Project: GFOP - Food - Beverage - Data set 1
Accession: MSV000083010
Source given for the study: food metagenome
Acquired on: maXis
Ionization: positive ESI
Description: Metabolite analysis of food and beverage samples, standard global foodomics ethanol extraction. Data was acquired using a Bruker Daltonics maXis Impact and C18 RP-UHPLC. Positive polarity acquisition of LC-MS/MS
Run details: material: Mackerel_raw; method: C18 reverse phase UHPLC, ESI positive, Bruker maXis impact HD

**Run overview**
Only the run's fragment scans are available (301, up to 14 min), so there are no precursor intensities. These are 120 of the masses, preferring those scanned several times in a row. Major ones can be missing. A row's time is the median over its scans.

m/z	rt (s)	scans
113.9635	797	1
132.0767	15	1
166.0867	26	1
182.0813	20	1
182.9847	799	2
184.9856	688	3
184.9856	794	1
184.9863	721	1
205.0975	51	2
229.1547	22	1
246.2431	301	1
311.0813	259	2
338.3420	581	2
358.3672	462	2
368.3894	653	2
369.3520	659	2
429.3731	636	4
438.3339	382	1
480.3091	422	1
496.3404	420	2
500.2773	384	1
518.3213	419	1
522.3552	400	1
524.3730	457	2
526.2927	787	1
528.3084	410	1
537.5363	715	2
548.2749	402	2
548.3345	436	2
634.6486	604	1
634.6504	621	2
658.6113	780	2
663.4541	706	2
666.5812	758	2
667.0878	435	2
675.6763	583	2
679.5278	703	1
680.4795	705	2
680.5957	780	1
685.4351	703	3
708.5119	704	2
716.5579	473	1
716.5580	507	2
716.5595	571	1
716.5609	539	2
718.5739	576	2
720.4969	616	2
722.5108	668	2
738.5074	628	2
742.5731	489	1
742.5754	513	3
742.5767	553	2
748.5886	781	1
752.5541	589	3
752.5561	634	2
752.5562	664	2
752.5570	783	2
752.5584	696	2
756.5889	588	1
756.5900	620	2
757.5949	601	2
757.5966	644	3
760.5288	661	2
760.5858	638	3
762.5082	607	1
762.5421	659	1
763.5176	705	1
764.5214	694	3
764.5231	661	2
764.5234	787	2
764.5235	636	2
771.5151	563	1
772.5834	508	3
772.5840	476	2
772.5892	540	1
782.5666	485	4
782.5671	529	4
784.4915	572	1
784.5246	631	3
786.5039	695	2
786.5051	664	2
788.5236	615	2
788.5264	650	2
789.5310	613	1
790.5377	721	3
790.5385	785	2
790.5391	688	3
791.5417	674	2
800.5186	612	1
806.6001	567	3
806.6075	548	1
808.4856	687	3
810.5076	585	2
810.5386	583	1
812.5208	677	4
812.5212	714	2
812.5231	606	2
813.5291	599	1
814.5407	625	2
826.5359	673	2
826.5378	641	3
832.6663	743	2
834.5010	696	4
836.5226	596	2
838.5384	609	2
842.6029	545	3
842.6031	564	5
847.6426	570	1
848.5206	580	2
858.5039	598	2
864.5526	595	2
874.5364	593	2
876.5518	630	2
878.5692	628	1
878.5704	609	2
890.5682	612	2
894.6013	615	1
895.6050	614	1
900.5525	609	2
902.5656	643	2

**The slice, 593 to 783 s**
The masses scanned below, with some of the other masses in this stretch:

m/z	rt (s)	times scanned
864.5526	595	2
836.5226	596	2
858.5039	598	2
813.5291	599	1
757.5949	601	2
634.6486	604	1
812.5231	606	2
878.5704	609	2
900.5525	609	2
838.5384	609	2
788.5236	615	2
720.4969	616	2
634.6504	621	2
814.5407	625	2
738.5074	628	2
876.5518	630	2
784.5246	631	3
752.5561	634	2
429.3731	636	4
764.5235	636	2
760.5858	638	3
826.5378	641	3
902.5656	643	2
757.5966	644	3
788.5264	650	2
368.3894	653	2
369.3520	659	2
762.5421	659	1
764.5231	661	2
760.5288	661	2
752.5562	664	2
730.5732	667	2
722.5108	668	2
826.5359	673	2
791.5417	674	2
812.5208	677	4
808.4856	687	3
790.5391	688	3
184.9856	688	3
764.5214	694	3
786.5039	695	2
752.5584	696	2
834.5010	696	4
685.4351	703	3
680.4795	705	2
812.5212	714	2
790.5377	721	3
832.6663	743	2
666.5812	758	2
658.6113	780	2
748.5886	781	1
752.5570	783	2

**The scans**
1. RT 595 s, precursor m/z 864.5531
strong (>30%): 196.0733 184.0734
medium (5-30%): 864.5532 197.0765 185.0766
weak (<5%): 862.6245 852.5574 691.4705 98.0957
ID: Level 4: C51H79NO8P+.
Fragment ions: 196.0733 C6H15NO4P+; 864.5532 precursor

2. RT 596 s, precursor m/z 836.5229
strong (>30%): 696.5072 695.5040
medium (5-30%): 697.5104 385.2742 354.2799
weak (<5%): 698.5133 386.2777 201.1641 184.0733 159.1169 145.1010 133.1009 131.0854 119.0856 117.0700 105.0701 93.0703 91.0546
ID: Level 3: PE 44:12 | C49H74NO8P | [M+H]+. Sum composition; the individual chains are not resolved.
Fragment ions: 131.0854 C10H11+; 354.2799 C24H36NO+; 385.2742 C25H37O3+; 695.5040 C47H67O4+

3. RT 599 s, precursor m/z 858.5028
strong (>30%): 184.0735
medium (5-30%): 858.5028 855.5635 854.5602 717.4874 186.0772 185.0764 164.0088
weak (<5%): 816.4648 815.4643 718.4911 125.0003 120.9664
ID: Elutes with scan 2, and together they fit one molecule, C49H74NO8P, as [M+H]+ there and [M+Na]+ here. The ion is then C49H74NNaO8P+.
Fragment ions: 164.0088 C2H8NNaO4P+; 815.4643 C47H69NaO8P+ (loss of C2H5N); 858.5028 precursor

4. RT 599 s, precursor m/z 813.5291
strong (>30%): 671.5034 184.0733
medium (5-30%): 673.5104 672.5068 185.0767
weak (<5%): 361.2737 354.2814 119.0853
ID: Best ion formula, uncertain: C47H75NO8P+. The selected precursor is its M+1 isotope peak. (p = 0.79)

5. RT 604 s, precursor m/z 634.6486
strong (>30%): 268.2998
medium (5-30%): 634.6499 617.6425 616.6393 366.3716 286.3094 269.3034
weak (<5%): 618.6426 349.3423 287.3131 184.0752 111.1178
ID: Likely formula C42H83NO2 ([M+H]+, ion C42H84NO2+). (p = 0.97).
Fragment ions: 268.2998 C18H38N+; 616.6393 C42H82NO+ (loss of H2O); 634.6499 precursor
Ranked candidates for C42H83NO2 [M+H]+: 0.11 N-[(2S,3R)-3-hydroxyoctadecan-2-yl]tetracos-15-enamide, CCCCCCCCC=CCCCCCCCCCCCCCC(=O)NC(C)C(O)CCCCCCCCCCCCCCC; 0.06 CCCCCCCCC=CCCCCCCCCCCCCCC(=O)NCCCCCCCCCCCCCCCCCCO (in silico); 0.83 other

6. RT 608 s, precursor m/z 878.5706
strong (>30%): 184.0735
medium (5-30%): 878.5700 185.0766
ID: Probably PC 44:12, C52H80NO8P, as [M+H]+. (p = 0.83)

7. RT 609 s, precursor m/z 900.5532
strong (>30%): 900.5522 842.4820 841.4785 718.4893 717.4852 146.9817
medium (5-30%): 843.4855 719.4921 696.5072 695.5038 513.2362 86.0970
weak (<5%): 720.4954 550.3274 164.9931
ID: Comes out with scan 6, and together they fit one molecule, C52H80NO8P, as [M+H]+ there and [M+Na]+ here. Probably PC 44:12, C52H80NO8P, as [M+Na]+. (p = 0.85).
Fragment ions: 86.0970 C5H12N+; 146.9817 C2H5NaO4P+; 841.4785 C49H71NaO8P+ (loss of C3H9N); 900.5522 precursor

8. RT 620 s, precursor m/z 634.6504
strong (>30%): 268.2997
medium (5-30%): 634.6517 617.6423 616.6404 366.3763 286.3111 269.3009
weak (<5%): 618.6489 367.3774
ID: Likely formula C42H83NO2 ([M+H]+, ion C42H84NO2+). (p = 0.97).
Fragment ions: 268.2997 C18H38N+; 286.3111 C18H40NO+; 616.6404 C42H82NO+ (loss of H2O); 634.6517 precursor
Ranked candidates for C42H83NO2 [M+H]+: 0.11 N-[(2S,3R)-3-hydroxyoctadecan-2-yl]tetracos-15-enamide, CCCCCCCCC=CCCCCCCCCCCCCCC(=O)NC(C)C(O)CCCCCCCCCCCCCCC; 0.06 CCCCCCCCC=CCCCCCCCCCCCCCC(=O)NCCCCCCCCCCCCCCCCCCO (in silico); 0.83 other

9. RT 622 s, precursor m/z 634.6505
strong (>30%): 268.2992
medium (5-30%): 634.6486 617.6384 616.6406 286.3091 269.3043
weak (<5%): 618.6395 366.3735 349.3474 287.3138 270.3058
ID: Likely formula C42H83NO2 ([M+H]+, ion C42H84NO2+). (p = 0.97).
Fragment ions: 268.2992 C18H38N+; 366.3735 C24H48NO+; 616.6406 C42H82NO+ (loss of H2O); 634.6486 precursor
Ranked candidates for C42H83NO2 [M+H]+: 0.11 N-[(2S,3R)-3-hydroxyoctadecan-2-yl]tetracos-15-enamide, CCCCCCCCC=CCCCCCCCCCCCCCC(=O)NC(C)C(O)CCCCCCCCCCCCCCC; 0.06 CCCCCCCCC=CCCCCCCCCCCCCCC(=O)NCCCCCCCCCCCCCCCCCCO (in silico); 0.83 other

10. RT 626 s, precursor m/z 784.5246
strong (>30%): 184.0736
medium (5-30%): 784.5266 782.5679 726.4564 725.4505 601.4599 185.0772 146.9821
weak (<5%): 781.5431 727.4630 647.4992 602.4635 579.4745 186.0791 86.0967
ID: Best ion formula, uncertain: C44H76NNaO7P+. (p = 0.57).
Fragment ions: 146.9821 C2H5NaO4P+; 725.4505 C41H67NaO7P+ (loss of C3H9N); 784.5266 precursor

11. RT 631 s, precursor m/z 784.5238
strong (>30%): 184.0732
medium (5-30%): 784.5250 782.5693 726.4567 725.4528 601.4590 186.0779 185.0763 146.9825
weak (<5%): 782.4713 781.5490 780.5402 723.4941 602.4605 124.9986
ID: Best ion formula, uncertain: C44H76NNaO7P+. (p = 0.57).
Fragment ions: 146.9825 C2H5NaO4P+; 725.4528 C41H67NaO7P+ (loss of C3H9N); 784.5250 precursor

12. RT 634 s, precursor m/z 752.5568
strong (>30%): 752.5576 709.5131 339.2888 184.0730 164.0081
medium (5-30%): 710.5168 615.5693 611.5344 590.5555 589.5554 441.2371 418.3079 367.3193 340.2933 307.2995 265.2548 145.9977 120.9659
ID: Best ion formula, uncertain: C41H80NNaO7P+. (p = 0.69).
Fragment ions: 145.9977 C2H6NNaO3P+; 164.0081 C2H8NNaO4P+; 307.2995 C21H39O+; 339.2888 C21H39O3+; 367.3193 C21H44NaO3+; 418.3079 C22H45NO4P+; 441.2371 C21H39NaO6P+; 615.5693 C39H76NaO3+; 709.5131 C39H75NaO7P+ (loss of C2H5N); 752.5576 precursor

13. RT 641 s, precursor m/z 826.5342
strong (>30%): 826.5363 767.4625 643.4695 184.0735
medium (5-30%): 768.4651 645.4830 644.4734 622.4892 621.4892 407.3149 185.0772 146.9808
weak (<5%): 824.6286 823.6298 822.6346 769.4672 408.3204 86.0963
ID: Best ion formula, uncertain: C46H78NNaO8P+. A better scan would help confirm this. (p = 0.87).
Fragment ions: 621.4892 C41H65O4+; 645.4830 C34H71NaO7P+; 767.4625 C43H69NaO8P+ (loss of C3H9N); 826.5363 precursor

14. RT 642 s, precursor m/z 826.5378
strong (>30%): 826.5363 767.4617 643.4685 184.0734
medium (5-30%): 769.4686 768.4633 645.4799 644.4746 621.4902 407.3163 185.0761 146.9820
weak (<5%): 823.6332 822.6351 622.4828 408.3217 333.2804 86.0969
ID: Ion formula C46H78NNaO8P+; adduct and structure open. (p = 0.93). Likely class: Glycerophospholipids. A better scan would help confirm this.
Fragment ions: 86.0969 C5H12N+; 146.9820 C2H5NaO4P+; 407.3163 C25H43O4+; 767.4617 C43H69NaO8P+ (loss of C3H9N); 826.5363 precursor

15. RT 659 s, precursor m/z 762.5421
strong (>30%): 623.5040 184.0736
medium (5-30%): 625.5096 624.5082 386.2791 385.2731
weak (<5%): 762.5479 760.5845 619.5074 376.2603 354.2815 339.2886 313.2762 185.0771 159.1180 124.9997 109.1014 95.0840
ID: ether phosphatidylcholine; PC O-36:7; C44H76NO7P; [M+H]+.
Fragment ions: 623.5040 C41H67O4+; 762.5479 precursor

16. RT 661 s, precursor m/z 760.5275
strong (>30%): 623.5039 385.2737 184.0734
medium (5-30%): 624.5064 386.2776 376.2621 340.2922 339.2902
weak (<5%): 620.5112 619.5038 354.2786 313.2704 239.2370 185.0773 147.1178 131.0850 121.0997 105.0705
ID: [M+H]+ of PC O-36:8, C44H74NO7P (rule-based lipid annotation).
Fragment ions: 239.2370 C16H31O+; 339.2902 C21H39O3+; 376.2621 C19H39NO4P+; 385.2737 C25H37O3+; 623.5039 C41H67O4+

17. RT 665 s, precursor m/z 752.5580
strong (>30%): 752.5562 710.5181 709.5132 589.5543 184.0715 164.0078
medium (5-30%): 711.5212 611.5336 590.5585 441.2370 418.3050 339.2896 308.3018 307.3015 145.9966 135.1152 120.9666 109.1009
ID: Best ion formula, uncertain: C41H80NNaO7P+. (p = 0.69). Likely class: Glycerophospholipids.
Fragment ions: 109.1009 C8H13+; 164.0078 C2H8NNaO4P+; 339.2896 C21H39O3+; 418.3050 C20H46NNaO4P+; 441.2370 C21H39NaO6P+; 709.5132 C39H75NaO7P+ (loss of C2H5N); 752.5562 precursor

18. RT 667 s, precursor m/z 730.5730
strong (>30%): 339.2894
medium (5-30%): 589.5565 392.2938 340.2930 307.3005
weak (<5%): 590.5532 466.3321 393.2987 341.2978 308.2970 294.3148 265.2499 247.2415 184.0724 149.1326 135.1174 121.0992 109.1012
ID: Likely formula C41H80NO7P ([M+H]+, ion C41H81NO7P+). (p = 0.98). Likely class: Glycerophospholipids.
Fragment ions: 294.3148 C20H40N+; 307.3005 C21H39O+; 339.2894 C21H39O3+; 589.5565 C39H73O3+

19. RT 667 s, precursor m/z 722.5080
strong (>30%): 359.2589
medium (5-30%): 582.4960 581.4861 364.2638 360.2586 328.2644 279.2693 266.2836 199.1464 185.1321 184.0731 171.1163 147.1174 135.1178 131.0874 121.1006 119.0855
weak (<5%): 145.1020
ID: By mass alone: 171.1163 C13H15+, 147.1174 C11H15+, 119.0855 C9H11+.

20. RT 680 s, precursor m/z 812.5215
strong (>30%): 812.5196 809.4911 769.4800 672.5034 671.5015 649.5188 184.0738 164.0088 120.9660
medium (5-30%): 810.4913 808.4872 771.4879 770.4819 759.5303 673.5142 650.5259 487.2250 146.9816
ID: Ion formula C45H76NNaO8P+; adduct and structure open. (p = 0.94). Likely class: Glycerophospholipids.
Fragment ions: 146.9816 C2H5NaO4P+; 164.0088 C2H8NNaO4P+; 487.2250 C27H36O6P+; 759.5303 C45H76O7P+ (loss of NNaO); 769.4800 C43H71NaO8P+ (loss of C2H5N); 812.5196 precursor

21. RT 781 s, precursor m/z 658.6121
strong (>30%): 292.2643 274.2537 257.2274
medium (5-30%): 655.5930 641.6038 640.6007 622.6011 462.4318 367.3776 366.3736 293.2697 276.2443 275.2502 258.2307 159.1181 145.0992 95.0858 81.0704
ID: Likely formula C43H79NO3 ([M+H]+, ion C43H80NO3+). (p = 0.94).
Fragment ions: 81.0704 C6H9+; 95.0858 C7H11+; 257.2274 C19H29+; 274.2537 C19H32N+; 292.2643 C19H34NO+; 366.3736 C24H48NO+; 462.4318 C30H56NO2+; 640.6007 C43H78NO2+ (loss of H2O)

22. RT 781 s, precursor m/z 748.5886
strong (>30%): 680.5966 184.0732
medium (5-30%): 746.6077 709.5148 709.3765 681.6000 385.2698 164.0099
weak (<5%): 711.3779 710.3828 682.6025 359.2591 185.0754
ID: [M+H]+ of PC 33:0, C41H82NO8P (rule-based lipid annotation). Only the total of carbons and double bonds is known.
Fragment ions: 164.0099 C4H7NO4P+

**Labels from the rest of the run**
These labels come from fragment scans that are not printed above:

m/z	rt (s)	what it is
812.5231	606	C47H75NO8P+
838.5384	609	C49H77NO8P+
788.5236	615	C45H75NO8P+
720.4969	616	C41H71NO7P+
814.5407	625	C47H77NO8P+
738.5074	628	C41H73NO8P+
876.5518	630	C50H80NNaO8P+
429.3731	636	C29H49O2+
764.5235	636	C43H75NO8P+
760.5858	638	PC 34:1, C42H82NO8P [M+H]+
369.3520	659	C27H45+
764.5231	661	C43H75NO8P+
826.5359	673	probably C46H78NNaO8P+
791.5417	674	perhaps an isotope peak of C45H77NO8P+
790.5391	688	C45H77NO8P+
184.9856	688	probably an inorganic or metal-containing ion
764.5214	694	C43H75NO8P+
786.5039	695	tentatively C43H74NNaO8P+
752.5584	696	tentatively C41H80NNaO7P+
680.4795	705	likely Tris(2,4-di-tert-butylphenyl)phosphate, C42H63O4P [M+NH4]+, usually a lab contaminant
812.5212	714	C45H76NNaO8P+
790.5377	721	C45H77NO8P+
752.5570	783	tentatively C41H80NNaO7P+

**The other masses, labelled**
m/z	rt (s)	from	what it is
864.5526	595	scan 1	C51H79NO8P+
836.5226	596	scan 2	PE 44:12, C49H74NO8P [M+H]+
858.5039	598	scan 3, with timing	probably [M+Na]+ of the molecule that gives 836.5226 (PE 44:12)
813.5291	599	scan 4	perhaps an isotope peak of C47H75NO8P+
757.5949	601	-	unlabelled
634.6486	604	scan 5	probably C42H83NO2 [M+H]+
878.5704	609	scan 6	likely PC 44:12, C52H80NO8P [M+H]+
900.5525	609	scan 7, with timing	probably [M+Na]+ of the molecule that gives 878.5704 (likely PC 44:12)
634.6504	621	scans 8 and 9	probably C42H83NO2 [M+H]+
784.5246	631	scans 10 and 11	tentatively C44H76NNaO7P+
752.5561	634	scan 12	tentatively C41H80NNaO7P+
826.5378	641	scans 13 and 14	tentatively C46H78NNaO8P+
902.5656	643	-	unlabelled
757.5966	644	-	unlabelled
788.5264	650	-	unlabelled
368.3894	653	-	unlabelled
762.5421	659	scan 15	PC O-36:7, C44H76NO7P [M+H]+
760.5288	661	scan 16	PC O-36:8, C44H74NO7P [M+H]+
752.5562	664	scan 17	tentatively C41H80NNaO7P+
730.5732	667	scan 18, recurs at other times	probably C41H80NO7P [M+H]+ (perhaps background, or a peak's tail)
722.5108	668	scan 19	unlabelled
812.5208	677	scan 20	C45H76NNaO8P+
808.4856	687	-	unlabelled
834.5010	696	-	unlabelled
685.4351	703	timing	probably [M+Na]+ of the molecule that gives 680.4795 (likely Tris(2,4-di-tert-butylphenyl)phosphate), usually a lab contaminant
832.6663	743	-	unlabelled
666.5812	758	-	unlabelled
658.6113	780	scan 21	probably C43H79NO3 [M+H]+
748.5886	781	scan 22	PC 33:0, C41H82NO8P [M+H]+

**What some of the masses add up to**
- At 596 s, 2 masses probably come from one molecule, PE 44:12 (C49H74NO8P): 836.5226 [M+H]+ and 858.5039 [M+Na]+.
- At 609 s, 2 masses probably come from one molecule, likely PC 44:12 (C52H80NO8P): 878.5704 [M+H]+ and 900.5525 [M+Na]+.
- At 705 s, 2 masses probably come from one molecule, likely Tris(2,4-di-tert-butylphenyl)phosphate (C42H63O4P), usually a lab contaminant: 680.4795 [M+NH4]+ and 685.4351 [M+Na]+.